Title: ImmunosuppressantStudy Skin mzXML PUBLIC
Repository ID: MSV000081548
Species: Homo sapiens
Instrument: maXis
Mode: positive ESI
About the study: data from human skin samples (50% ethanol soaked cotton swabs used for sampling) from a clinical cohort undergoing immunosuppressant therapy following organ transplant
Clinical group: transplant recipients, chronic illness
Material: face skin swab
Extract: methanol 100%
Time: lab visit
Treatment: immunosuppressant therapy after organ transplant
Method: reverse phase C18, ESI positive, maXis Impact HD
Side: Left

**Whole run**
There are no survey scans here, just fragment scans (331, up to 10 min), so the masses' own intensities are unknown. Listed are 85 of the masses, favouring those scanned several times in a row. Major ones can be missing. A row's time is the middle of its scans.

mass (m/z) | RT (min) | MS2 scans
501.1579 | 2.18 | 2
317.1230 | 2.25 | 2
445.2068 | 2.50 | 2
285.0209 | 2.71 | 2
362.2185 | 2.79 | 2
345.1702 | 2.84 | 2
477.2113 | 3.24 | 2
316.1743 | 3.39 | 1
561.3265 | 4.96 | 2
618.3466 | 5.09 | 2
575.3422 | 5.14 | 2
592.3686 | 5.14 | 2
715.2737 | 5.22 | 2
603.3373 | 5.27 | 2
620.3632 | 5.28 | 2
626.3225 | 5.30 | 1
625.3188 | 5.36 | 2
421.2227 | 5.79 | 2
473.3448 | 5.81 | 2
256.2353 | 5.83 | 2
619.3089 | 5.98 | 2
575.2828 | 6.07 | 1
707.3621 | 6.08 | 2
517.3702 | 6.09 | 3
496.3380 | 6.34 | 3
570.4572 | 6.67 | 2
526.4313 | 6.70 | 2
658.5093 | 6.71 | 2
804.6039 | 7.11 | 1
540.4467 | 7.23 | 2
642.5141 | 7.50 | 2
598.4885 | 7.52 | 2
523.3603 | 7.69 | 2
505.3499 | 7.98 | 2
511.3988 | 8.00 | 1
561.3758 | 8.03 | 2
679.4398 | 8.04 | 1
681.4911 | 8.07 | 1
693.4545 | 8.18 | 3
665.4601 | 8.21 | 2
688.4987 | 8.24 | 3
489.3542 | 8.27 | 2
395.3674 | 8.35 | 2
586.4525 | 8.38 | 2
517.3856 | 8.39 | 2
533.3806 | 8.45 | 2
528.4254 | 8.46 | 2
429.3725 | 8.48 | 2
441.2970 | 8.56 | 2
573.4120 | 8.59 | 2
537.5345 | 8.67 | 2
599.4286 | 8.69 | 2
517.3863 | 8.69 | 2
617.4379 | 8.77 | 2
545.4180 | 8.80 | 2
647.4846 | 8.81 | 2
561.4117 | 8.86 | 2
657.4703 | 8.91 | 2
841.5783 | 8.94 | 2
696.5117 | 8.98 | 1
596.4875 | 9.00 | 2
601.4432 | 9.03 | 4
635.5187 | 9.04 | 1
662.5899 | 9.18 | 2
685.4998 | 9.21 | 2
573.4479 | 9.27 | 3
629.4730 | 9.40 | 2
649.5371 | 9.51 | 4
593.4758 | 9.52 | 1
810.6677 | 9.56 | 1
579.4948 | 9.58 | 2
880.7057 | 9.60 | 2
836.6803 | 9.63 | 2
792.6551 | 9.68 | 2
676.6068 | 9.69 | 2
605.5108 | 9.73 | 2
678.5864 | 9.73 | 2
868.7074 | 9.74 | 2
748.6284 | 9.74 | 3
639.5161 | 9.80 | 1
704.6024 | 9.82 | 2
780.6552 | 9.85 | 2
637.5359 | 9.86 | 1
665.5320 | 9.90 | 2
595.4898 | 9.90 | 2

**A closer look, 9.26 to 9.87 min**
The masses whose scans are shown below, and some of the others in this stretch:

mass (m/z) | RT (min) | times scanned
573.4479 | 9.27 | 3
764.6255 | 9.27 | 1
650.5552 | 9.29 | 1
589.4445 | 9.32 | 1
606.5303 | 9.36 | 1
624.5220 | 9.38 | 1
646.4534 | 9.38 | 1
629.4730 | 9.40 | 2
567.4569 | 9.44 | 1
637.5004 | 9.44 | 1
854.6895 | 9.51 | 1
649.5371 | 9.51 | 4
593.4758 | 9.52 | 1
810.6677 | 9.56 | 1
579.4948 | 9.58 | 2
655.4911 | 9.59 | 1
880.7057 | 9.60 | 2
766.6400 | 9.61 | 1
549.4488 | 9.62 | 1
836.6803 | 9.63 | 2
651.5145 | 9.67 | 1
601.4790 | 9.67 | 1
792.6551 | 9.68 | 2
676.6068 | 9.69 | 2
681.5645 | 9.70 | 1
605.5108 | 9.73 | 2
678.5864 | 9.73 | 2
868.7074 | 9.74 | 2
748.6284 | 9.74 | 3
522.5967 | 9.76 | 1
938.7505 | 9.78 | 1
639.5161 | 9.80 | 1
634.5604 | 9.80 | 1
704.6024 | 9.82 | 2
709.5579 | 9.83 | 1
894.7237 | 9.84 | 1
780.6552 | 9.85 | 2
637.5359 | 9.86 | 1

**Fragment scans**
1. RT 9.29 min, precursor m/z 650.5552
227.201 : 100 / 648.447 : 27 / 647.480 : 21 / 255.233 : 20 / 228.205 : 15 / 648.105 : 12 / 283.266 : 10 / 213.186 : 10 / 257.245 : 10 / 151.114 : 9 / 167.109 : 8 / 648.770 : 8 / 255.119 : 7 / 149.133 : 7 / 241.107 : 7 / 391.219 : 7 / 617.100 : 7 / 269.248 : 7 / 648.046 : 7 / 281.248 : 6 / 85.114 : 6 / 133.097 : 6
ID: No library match. Formula: undetermined. Small ions: 149.133 C11H17+, 133.097 C5H13N2O2+.

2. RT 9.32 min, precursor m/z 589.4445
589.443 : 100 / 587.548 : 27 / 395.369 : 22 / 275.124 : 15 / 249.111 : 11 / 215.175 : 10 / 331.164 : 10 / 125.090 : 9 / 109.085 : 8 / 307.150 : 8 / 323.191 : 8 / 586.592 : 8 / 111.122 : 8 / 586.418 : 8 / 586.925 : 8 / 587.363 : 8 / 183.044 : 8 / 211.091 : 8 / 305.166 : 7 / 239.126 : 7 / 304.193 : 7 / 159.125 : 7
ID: Tentative composition C36H61O6+. A better scan would help confirm this.

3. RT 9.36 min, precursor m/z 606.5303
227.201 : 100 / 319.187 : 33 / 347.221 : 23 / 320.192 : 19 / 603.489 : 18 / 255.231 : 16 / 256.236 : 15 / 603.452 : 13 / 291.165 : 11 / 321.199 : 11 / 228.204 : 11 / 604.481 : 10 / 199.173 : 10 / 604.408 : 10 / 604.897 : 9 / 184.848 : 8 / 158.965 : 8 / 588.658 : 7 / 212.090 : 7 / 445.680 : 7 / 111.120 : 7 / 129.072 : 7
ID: Tentative composition C34H72NO7+.

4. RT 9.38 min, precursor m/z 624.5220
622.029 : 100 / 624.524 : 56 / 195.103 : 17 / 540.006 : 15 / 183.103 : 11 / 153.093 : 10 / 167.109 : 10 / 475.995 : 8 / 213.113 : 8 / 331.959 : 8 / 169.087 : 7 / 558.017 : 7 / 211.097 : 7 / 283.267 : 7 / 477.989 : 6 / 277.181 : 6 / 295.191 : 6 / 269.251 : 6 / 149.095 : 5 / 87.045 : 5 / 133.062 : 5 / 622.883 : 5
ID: Tentative composition C37H70NO6+.

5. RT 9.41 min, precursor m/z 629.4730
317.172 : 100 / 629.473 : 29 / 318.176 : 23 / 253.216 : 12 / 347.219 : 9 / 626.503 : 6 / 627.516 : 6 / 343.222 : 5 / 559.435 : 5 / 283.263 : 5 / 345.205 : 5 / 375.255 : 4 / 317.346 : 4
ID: Likely formula C37H66O6 ([M+Na]+, ion C37H66NaO6+). This ion alone may not settle the call.
Fragment ions: 629.473 precursor; 375.255 C23H35O4+; 347.219 C19H32NaO4+; 317.172 C17H26NaO4+; 283.263 C18H35O2+; 253.216 C16H29O2+

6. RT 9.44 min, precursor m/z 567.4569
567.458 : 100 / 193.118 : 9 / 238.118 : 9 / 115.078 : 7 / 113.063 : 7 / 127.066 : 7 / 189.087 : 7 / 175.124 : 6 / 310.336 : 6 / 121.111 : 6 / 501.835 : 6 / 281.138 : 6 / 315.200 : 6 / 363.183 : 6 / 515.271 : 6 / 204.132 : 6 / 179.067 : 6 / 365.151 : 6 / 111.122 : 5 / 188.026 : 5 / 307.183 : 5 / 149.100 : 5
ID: Tentative composition C32H64NaO6+. This ion alone may not settle the call.

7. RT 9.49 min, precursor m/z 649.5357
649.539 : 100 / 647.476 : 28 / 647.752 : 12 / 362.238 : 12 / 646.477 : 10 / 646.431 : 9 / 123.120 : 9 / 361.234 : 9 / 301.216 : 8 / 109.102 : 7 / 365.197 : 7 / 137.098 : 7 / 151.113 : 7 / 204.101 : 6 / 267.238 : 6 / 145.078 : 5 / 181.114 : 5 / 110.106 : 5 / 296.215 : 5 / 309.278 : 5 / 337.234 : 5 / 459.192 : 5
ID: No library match. Formula: undetermined. Small ions: 151.113 C10H15O+, 109.102 C8H13+.

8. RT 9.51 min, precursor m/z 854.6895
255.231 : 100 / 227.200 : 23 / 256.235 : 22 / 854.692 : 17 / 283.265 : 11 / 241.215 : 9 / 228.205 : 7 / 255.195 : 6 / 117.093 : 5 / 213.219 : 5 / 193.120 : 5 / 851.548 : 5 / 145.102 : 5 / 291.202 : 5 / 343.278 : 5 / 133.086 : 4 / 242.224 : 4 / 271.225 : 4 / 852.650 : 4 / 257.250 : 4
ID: Likely formula C46H92O12 ([M+NH4]+, ion C46H96NO12+). Likely class: Fatty Acyls.
Ranked candidates for C46H92O12 [M+NH4]+: CCCCCCCCCCCCCC(=O)OCCOCCOCCOCCOCCOCCOCCOCCOCCOCCOCCCCCCCCCCCC (in silico) (15%); CCCCCCCCCCCCCCOCCOCCOCCOCCOCCOCCOCCOCCOCCOCCOC(=O)CCCCCCCCCCC (in silico) (6%); none of these (79%)
Fragment ions: 854.692 precursor; 283.265 C18H35O2+; 255.231 C16H31O2+; 255.195 C15H27O3+; 241.215 C15H29O2+; 227.200 C14H27O2+; 145.102 C11H13+

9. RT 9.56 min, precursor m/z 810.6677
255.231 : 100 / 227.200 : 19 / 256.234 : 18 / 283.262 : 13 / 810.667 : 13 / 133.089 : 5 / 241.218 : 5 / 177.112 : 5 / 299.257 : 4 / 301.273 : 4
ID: Likely formula C44H88O11 ([M+NH4]+, ion C44H92NO11+).
Ranked candidates for C44H88O11 [M+NH4]+: CCCCCCCCCCCCCC(=O)OCCOCCOCCOCCOCCOCCOCCOCCOCCOCCCCCCCCCCCC (in silico) (14%); CCCCCCCCCCCCCCOCCOCCOCCOCCOCCOCCOCCOCCOCCOC(=O)CCCCCCCCCCC (in silico) (6%); none of these (80%)
Fragment ions: 810.667 precursor; 301.273 C18H37O3+; 299.257 C18H35O3+; 283.262 C18H35O2+; 255.231 C16H31O2+; 227.200 C14H27O2+

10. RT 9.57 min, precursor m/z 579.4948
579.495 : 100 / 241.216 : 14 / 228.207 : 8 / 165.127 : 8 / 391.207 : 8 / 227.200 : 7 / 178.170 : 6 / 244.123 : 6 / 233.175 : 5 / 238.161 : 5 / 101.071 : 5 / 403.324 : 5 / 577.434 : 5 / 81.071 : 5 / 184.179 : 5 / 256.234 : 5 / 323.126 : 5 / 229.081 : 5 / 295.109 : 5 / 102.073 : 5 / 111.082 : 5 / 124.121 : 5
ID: Tentative composition C34H68NaO5+. This ion alone may not settle the call.

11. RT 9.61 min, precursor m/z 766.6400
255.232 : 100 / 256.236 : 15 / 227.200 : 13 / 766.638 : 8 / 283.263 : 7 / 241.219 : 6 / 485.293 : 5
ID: Tentative composition C42H88NO10+.
Ranked candidates for C42H84O10 [M+NH4]+: CCCCCCCCCCCCCC(=O)OCCOCCOCCOCCOCCOCCOCCOCCOCCCCCCCCCCCC (in silico) (14%); CCCCCCCCCCCCCCOCCOCCOCCOCCOCCOCCOCCOCCOC(=O)CCCCCCCCCCC (in silico) (3%); none of these (83%)
Fragment ions: 766.638 precursor; 283.263 C18H35O2+; 255.232 C16H31O2+; 227.200 C14H27O2+

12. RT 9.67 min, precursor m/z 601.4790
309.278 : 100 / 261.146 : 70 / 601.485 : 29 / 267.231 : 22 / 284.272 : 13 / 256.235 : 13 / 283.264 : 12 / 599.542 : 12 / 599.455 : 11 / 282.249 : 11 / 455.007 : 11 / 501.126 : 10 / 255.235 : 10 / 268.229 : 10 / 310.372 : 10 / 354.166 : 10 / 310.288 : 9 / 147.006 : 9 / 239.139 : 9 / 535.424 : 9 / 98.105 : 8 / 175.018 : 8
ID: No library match. Candidate ion formulas, none certain: C33H65N2O7+, score 0.10.

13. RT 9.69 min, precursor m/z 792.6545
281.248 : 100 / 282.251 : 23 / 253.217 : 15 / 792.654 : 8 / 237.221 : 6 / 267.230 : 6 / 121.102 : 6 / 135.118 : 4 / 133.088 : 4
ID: Tentative composition C44H90NO10+.
Ranked candidates for C44H86O10 [M+NH4]+: CCCCCCC=CCCCCCCCC(=O)OCCOCCOCCOCCOCCOCCOCCOCCOCCCCCCCCCCCC (in silico) (19%); none of these (81%)
Fragment ions: 792.654 precursor; 281.248 C18H33O2+; 267.230 C17H31O2+; 253.217 C16H29O2+; 237.221 C16H29O+; 135.118 C10H15+

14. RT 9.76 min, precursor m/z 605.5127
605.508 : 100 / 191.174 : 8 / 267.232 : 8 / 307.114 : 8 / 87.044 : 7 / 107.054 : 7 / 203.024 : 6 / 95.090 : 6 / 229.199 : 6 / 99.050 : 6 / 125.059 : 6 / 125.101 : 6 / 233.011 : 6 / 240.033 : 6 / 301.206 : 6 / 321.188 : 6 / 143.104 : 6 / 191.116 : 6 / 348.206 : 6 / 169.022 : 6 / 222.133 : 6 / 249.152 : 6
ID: Tentative composition C36H70NaO5+. This ion alone may not settle the call.

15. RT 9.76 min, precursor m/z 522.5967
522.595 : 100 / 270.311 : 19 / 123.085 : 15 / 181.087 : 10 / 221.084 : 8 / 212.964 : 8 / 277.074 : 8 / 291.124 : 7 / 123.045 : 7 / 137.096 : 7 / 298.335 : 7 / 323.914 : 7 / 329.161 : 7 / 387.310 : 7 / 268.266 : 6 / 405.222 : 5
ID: Tentative composition C36H76N+.

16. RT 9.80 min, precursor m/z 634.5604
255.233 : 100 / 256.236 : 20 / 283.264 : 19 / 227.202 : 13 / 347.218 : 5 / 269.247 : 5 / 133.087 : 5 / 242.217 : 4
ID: Tentative composition C36H76NO7+.
Fragment ions: 283.264 C18H35O2+; 269.247 C17H33O2+; 255.233 C16H31O2+; 227.202 C14H27O2+

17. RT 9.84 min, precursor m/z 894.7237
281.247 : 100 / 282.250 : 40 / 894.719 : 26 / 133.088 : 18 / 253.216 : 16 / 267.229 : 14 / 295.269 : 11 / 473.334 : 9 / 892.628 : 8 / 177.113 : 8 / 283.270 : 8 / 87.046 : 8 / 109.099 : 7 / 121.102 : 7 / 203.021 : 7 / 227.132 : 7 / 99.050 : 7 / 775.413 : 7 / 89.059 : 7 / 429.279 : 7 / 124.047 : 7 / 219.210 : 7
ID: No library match. Formula: undetermined. Small ions: 121.102 C9H13+, 89.059 C4H9O2+.

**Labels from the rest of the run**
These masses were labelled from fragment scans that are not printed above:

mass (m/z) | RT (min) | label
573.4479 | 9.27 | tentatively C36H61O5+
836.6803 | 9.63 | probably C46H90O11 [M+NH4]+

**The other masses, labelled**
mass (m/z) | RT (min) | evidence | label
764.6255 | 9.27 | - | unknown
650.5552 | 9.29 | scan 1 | unknown
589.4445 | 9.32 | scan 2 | tentatively C36H61O6+
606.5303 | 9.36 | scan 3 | tentatively C34H72NO7+
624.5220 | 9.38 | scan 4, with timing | probably [M+NH4]+ of the molecule that gives 629.4730 (C37H66O6)
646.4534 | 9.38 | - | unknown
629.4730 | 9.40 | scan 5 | probably C37H66O6 [M+Na]+
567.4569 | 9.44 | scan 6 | tentatively C32H64NaO6+
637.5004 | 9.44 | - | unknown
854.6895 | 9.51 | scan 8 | probably C46H92O12 [M+NH4]+
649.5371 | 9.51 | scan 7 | unknown
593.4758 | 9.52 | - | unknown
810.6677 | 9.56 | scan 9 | probably C44H88O11 [M+NH4]+
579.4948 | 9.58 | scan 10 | tentatively C34H68NaO5+
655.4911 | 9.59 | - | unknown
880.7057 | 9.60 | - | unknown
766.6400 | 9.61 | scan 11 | tentatively C42H88NO10+
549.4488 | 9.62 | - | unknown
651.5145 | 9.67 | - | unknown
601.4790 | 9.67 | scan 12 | unknown
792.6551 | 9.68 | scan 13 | tentatively C44H90NO10+
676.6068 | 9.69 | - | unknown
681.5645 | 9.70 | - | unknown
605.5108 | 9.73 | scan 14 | tentatively C36H70NaO5+
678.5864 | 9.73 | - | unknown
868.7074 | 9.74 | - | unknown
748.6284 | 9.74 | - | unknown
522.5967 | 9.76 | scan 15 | tentatively C36H76N+
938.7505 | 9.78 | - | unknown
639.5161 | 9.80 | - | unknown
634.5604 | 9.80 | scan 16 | tentatively C36H76NO7+
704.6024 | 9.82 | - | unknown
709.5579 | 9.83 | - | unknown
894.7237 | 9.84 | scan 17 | unknown
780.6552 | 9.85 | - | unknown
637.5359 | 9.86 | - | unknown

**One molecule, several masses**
- At 9.40 min, 2 masses probably come from one molecule, C37H66O6: 629.4730 [M+Na]+ and 624.5220 [M+NH4]+.